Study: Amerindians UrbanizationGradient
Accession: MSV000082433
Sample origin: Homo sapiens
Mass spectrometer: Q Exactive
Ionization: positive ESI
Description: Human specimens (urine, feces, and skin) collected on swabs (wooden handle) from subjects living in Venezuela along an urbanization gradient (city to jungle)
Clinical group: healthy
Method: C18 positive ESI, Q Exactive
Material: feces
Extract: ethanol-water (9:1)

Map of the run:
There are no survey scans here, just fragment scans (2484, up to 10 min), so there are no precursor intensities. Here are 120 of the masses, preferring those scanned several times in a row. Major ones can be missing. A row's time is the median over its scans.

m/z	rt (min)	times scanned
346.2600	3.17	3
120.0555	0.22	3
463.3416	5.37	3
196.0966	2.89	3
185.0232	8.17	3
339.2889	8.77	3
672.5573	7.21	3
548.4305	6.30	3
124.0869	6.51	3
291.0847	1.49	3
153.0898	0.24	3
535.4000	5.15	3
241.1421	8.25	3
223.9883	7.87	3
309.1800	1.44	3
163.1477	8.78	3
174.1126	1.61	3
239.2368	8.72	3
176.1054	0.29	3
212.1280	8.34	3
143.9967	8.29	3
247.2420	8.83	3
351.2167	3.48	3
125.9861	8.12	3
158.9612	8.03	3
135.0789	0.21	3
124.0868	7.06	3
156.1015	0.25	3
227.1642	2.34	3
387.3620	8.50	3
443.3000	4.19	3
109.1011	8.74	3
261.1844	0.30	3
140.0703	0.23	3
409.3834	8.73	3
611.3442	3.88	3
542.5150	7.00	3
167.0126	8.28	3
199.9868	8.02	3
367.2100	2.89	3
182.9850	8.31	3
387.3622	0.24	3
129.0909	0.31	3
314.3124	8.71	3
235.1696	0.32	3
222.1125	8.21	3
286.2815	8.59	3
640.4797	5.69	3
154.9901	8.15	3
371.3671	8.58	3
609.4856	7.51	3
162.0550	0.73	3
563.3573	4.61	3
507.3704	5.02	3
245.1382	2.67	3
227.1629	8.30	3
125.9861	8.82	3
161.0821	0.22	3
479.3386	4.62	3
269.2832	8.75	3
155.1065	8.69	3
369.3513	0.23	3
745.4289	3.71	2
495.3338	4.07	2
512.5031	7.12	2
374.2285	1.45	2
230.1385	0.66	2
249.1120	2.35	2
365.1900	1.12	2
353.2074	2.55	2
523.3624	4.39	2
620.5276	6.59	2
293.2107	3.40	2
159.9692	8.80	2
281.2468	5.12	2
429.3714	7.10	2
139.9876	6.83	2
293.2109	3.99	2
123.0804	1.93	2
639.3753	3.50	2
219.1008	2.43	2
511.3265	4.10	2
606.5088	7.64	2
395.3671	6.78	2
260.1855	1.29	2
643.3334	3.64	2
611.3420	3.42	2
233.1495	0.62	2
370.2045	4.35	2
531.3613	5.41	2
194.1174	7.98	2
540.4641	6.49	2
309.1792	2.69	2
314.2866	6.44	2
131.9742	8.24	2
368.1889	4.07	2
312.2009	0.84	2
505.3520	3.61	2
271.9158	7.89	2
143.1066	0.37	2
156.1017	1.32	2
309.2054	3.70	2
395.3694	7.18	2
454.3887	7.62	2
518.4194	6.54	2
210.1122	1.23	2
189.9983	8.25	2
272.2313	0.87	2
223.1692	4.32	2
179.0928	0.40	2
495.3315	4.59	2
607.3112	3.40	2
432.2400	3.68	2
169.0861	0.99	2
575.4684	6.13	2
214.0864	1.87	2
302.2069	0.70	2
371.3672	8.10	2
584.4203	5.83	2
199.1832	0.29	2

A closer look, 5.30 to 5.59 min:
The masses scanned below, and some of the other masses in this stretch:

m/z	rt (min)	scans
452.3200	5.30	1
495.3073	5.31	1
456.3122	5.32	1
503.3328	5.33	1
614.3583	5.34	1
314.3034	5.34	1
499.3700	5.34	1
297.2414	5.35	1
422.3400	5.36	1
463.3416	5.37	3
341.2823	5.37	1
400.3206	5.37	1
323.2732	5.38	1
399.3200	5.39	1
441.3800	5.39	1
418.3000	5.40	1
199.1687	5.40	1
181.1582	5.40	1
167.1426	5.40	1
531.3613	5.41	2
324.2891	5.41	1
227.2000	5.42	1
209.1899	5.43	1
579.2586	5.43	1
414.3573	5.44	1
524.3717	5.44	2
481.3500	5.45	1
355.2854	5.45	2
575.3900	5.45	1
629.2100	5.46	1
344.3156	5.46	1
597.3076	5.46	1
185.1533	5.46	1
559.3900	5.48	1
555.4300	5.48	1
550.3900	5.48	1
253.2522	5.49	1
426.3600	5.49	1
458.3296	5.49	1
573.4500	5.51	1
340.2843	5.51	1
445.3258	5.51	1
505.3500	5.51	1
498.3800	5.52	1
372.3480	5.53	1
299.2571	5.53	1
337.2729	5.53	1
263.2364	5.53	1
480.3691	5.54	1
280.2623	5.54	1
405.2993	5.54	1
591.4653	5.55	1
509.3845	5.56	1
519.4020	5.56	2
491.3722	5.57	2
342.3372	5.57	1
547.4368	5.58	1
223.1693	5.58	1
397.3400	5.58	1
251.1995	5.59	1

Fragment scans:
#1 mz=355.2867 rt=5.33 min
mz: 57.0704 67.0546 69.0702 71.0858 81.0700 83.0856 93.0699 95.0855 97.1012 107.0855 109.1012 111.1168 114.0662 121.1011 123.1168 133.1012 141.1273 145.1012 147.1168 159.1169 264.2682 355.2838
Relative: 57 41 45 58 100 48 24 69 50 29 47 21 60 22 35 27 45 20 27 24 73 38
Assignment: Fragments: 95.0855 C7H11+, 81.0700 C6H9+, 71.0858 C5H11+. Best ion formula, uncertain: C21H39O4+. (p = 0.80)

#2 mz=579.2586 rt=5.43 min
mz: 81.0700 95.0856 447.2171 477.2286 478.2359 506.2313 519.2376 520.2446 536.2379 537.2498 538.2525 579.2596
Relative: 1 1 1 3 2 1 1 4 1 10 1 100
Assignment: Mass differences fit C2H2O to 537.2498, C2H4O2 to 519.2376. Fragments: 537.2498 C32H33N4O4+, 519.2376 C32H31N4O3+, 506.2313 C33H32NO4+, 477.2286 C30H29N4O2+, 95.0856 C7H11+, 81.0700 C6H9+. Likely formula C34H34N4O5 ([M+H]+, ion C34H35N4O5+). (p = 0.76) Class: Tetrapyrroles and derivatives.

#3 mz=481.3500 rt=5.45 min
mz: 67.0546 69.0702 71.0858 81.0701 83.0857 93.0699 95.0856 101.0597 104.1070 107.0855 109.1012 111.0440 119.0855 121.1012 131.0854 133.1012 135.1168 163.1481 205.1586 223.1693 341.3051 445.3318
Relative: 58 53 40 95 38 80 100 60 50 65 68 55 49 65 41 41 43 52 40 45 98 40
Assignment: Mass differences fit 2 H2O to 445.3318. Best ion formula, uncertain: C28H49O6+. (p = 0.89)

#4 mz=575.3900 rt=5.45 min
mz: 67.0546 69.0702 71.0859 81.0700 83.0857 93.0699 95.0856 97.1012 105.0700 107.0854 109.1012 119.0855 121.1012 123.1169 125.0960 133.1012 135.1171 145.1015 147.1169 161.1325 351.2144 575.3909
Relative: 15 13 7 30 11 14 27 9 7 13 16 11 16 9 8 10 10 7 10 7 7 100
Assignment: By mass alone: 109.1012 C8H13+, 95.0856 C7H11+, 93.0699 C7H9+, 81.0700 C6H9+, 67.0546 C5H7+. Formula candidates: C29H55N2O9+ 0.29. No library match.

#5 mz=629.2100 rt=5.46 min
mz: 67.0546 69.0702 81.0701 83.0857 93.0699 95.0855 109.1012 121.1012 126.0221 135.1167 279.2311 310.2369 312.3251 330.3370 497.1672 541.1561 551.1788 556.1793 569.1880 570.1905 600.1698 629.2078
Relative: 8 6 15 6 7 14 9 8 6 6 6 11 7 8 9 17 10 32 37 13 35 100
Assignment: Mass differences fit C2H4O2 to 569.1880, C5H8O4 to 497.1672. By mass alone: 109.1012 C8H13+, 95.0855 C7H11+, 93.0699 C7H9+, 81.0701 C6H9+, 67.0546 C5H7+. Formula candidates: C32H34N2NaO10+ 0.09. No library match.

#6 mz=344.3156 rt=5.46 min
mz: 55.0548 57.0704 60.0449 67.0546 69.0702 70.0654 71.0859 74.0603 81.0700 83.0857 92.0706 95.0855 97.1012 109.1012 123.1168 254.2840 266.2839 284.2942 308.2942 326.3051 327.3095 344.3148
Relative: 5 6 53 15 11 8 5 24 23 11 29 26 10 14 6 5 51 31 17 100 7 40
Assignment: Mass differences fit H2O to 326.3051, 2 H2O to 308.2942, C2H4O2 to 284.2942. Probably Cer 20:0;O2, C20H41NO3, as [M+H]+. (p = 0.90)

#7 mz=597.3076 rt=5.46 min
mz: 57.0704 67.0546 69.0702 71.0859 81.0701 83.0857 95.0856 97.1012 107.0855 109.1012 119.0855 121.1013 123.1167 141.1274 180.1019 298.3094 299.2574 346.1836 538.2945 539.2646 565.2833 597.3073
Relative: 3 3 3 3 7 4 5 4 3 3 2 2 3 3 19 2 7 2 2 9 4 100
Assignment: Mass differences fit CH4O to 565.2833. By mass alone: 97.1012 C7H13+, 95.0856 C7H11+, 83.0857 C6H11+, 81.0701 C6H9+, 71.0859 C5H11+. No formula scored well. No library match.

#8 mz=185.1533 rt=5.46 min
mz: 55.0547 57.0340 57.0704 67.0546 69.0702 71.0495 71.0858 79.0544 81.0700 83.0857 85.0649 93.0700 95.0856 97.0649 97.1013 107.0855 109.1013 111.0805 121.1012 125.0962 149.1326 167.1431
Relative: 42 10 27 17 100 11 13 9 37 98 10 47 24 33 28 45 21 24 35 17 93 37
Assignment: Mass differences fit H2O to 167.1431, 2 H2O to 149.1326. [M+H]+ of C11H20O2; probably delta-Undecalactone, CCCCCCC1CCCC(=O)O1 or a near isomer. (p = 0.80).
Candidates, with the chance of each:
- 0.22 delta-Undecalactone, CCCCCCC1CCCC(=O)O1 as [M+H]+
- 0.06 11-hydroxyundecanoic acid, O=C(O)CCCCCCCCCCO as [M+H-H2O]+
- 0.04 CCCCCCC1(C)CCC(=O)O1 as [M+H]+
- 0.68 none of these

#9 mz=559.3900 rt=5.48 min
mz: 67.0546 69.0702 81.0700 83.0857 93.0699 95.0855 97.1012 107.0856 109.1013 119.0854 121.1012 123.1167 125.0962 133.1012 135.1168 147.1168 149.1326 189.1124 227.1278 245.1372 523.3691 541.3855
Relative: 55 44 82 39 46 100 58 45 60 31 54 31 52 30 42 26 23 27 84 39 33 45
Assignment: Mass differences fit 2 H2O to 523.3691. By mass alone: 109.1013 C8H13+, 97.1012 C7H13+, 95.0855 C7H11+, 81.0700 C6H9+, 67.0546 C5H7+. No formula scored well. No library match.

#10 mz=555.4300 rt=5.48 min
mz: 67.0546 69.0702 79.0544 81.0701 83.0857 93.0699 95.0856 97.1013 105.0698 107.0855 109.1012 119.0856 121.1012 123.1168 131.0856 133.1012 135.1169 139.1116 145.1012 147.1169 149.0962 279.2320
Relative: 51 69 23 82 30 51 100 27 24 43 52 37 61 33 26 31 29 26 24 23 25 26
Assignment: By mass alone: 109.1012 C8H13+, 95.0856 C7H11+, 81.0701 C6H9+, 69.0702 C5H9+, 67.0546 C5H7+. No formula scored well. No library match.

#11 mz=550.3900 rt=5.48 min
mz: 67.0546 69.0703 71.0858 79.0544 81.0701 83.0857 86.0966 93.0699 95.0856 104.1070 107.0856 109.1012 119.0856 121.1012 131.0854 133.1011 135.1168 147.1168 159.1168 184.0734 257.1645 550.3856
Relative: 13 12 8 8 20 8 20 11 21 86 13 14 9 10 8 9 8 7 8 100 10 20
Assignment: Best ion formula, uncertain: C28H57NO7P+. This scan alone may not settle the call. (p = 0.82)

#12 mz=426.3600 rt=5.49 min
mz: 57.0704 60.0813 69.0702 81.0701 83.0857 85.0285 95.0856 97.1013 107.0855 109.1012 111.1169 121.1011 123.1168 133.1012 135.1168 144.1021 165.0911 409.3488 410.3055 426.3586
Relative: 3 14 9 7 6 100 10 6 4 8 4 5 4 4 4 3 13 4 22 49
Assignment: The ion is C25H48NO4+. (p = 1.00)

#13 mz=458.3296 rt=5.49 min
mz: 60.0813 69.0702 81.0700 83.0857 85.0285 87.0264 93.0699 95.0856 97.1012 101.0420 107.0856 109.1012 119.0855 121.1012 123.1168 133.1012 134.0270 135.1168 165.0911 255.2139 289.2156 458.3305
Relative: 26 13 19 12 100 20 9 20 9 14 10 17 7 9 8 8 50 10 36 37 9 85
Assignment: Fragments: 255.2139 C16H31S+, 165.0911 C10H13O2+, 134.0270 C4H8NO2S+, 87.0264 C4H7S+, 85.0285 C4H5O2+, 60.0813 C3H10N+. Best ion formula, uncertain: C25H48NO4S+. (p = 0.50)

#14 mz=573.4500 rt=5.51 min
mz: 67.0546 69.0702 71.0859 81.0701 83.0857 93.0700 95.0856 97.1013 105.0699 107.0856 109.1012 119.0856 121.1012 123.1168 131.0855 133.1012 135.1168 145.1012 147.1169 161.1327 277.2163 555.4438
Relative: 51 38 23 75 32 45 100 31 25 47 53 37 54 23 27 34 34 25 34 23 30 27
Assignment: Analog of 4,5,9,9,13,20,20-heptamethyl-24-oxahexacyclo[17.3.2.0<1,18>.0<4,17>.0<5,14>.0< 8,13>]tetracos-10-yl acetate (CC(=O)OC1CCC2(C)C(CCC3(C)C2CCC2C4C5OCC4(CCC5(C)C)CCC23C)C1(C)C); mass difference +88.0524, +C4H8O2. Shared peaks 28, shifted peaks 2. Ion C36H61O5+, neutral C36H60O5. The link is tentative.

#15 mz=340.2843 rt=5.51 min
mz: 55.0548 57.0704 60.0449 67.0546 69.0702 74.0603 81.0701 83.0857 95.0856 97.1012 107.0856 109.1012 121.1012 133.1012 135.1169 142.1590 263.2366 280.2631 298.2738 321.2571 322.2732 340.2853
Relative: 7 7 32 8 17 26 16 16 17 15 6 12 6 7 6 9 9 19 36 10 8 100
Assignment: Likely formula C20H37NO3 ([M+H]+, ion C20H38NO3+). (p = 0.78)

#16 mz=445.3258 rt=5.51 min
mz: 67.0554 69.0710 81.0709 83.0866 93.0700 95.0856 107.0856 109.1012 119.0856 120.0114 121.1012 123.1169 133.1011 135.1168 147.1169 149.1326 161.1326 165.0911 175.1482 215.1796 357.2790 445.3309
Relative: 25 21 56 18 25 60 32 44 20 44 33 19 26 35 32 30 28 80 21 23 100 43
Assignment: By mass alone: 147.1169 C11H15+, 109.1012 C8H13+, 107.0856 C8H11+, 95.0856 C7H11+, 81.0709 C6H9+. No formula scored well. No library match.

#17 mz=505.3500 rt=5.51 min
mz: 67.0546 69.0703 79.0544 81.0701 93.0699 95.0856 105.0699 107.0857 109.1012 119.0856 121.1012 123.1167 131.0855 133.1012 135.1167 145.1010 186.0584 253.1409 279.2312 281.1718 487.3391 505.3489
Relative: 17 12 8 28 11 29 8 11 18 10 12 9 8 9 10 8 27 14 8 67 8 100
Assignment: Mass differences fit H2O to 487.3391. Likely formula C28H50O6 ([M+Na]+, ion C28H50NaO6+). (p = 0.77)

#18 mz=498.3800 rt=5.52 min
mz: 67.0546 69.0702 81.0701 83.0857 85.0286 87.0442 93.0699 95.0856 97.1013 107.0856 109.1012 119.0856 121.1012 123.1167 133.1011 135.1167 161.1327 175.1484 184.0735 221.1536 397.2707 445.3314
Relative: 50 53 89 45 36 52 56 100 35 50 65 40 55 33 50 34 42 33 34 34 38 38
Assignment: By mass alone: 109.1012 C8H13+, 95.0856 C7H11+, 93.0699 C7H9+, 81.0701 C6H9+, 69.0702 C5H9+. Formula candidates: C28H52NO6+ 0.36. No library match.

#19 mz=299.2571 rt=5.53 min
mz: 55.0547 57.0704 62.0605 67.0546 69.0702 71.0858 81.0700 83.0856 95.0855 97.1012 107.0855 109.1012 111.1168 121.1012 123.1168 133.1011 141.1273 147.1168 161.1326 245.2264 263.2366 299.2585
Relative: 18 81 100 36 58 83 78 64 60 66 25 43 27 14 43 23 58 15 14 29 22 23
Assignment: Mass differences fit 2 H2O to 263.2366, 3 H2O to 245.2264. Peaks explained: 97.1012 C7H13+, 81.0700 C6H9+, 71.0858 C5H11+, 57.0704 C4H9+. Likely formula C18H34O3 ([M+H]+, ion C18H35O3+). (p = 0.83). Class: Fatty Acyls.
Candidates for C18H34O3 [M+H]+, with the chance of each:
- 0.46 9-Oxooctadecanoic acid, CCCCCCCCCC(=O)CCCCCCCC(=O)O
- 0.05 10-Oxooctadecanoic acid, CCCCCCCCC(=O)CCCCCCCCC(=O)O
- 0.04 FA 18:1+1O, CCCCCCCCC1OC1CCCCCCCC(=O)O
- 0.45 none of these

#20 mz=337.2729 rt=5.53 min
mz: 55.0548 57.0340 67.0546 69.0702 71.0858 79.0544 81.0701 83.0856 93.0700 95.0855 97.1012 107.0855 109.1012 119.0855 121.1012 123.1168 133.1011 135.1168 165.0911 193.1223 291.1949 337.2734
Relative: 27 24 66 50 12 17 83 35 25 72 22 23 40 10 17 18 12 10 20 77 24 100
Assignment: Fragments: 193.1223 C12H17O2+, 81.0701 C6H9+. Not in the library, but it fragments like FA 18:2 offset by +56.0262 = +C3H4O. 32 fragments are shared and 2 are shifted. Formula C21H36O3, [M+H]+. The link is tentative.

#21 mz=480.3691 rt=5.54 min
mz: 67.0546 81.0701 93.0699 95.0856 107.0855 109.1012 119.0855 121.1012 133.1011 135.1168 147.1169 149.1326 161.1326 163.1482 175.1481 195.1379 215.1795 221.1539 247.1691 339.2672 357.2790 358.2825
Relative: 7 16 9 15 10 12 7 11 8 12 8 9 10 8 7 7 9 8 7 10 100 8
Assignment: Best ion formula, uncertain: C28H50NO5+. Some main peaks are unassigned, so the spectrum may be mixed.

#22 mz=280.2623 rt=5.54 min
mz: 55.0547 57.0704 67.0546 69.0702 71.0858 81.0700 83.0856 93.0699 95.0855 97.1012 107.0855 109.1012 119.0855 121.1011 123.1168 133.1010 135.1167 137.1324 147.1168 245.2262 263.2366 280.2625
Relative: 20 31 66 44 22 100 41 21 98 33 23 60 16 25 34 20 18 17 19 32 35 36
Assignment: The ion is C18H34NO+. (p = 1.00)

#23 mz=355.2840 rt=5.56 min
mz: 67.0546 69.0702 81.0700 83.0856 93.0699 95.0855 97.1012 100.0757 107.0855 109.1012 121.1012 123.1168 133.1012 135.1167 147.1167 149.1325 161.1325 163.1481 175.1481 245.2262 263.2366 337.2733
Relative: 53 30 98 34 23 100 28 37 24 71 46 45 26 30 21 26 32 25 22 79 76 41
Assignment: Mass differences fit H2O to 337.2733. Assigned ions: 263.2366 C18H31O+, 245.2262 C18H29+, 109.1012 C8H13+, 95.0855 C7H11+, 81.0700 C6H9+, 67.0546 C5H7+. Likely formula C21H38O4 ([M+H]+, ion C21H39O4+). (p = 0.97)

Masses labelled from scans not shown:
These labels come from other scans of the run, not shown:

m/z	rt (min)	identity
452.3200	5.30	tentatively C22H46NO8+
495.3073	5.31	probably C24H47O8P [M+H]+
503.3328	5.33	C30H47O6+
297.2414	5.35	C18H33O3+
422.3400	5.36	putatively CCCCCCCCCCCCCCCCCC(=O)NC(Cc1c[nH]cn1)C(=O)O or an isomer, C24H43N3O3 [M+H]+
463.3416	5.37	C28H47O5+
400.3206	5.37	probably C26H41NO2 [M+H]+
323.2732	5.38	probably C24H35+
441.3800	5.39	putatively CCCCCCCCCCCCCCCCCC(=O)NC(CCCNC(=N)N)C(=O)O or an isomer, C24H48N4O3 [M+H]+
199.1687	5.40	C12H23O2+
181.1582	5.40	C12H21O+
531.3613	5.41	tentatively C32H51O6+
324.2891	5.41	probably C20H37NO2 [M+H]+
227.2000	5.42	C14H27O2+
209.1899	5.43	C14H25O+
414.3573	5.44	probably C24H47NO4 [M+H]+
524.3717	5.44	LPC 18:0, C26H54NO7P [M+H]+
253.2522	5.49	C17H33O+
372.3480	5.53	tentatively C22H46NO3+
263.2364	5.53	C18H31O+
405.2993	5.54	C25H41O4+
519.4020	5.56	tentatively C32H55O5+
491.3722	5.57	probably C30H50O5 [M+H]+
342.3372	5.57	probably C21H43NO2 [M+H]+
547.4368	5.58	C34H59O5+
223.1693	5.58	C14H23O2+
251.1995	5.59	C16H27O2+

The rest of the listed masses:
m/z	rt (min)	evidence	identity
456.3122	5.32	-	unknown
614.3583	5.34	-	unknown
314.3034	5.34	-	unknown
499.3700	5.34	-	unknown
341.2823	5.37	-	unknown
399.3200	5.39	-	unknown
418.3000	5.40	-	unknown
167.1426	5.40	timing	probably [M+H-H2O]+ of the molecule that gives 185.1533 (likely delta-Undecalactone or an isomer)
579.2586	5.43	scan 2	probably C34H34N4O5 [M+H]+
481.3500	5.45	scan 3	tentatively C28H49O6+
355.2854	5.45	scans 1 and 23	probably C21H38O4 [M+H]+
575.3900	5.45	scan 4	unknown
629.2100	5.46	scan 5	unknown
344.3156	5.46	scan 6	likely Cer 20:0;O2, C20H41NO3 [M+H]+
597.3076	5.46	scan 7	unknown
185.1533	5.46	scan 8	likely delta-Undecalactone or an isomer, C11H20O2 [M+H]+
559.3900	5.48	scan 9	unknown
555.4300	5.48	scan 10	unknown
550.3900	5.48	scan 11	tentatively C28H57NO7P+
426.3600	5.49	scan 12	C25H48NO4+
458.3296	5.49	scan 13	tentatively C25H48NO4S+
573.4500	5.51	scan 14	C36H61O5+
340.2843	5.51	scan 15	probably C20H37NO3 [M+H]+
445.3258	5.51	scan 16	unknown
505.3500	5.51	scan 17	probably C28H50O6 [M+Na]+
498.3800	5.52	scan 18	unknown
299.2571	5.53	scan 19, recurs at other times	probably C18H34O3 [M+H]+ (perhaps background, or a peak's tail)
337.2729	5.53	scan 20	probably C21H36O3 [M+H]+
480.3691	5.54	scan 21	tentatively C28H50NO5+ (the spectrum may be mixed)
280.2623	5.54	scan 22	C18H34NO+
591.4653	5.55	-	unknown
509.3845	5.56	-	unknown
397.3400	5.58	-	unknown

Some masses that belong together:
- At 5.46 min, 2 masses probably come from one molecule, likely delta-Undecalactone or an isomer (C11H20O2): 185.1533 [M+H]+ and 167.1426 [M+H-H2O]+.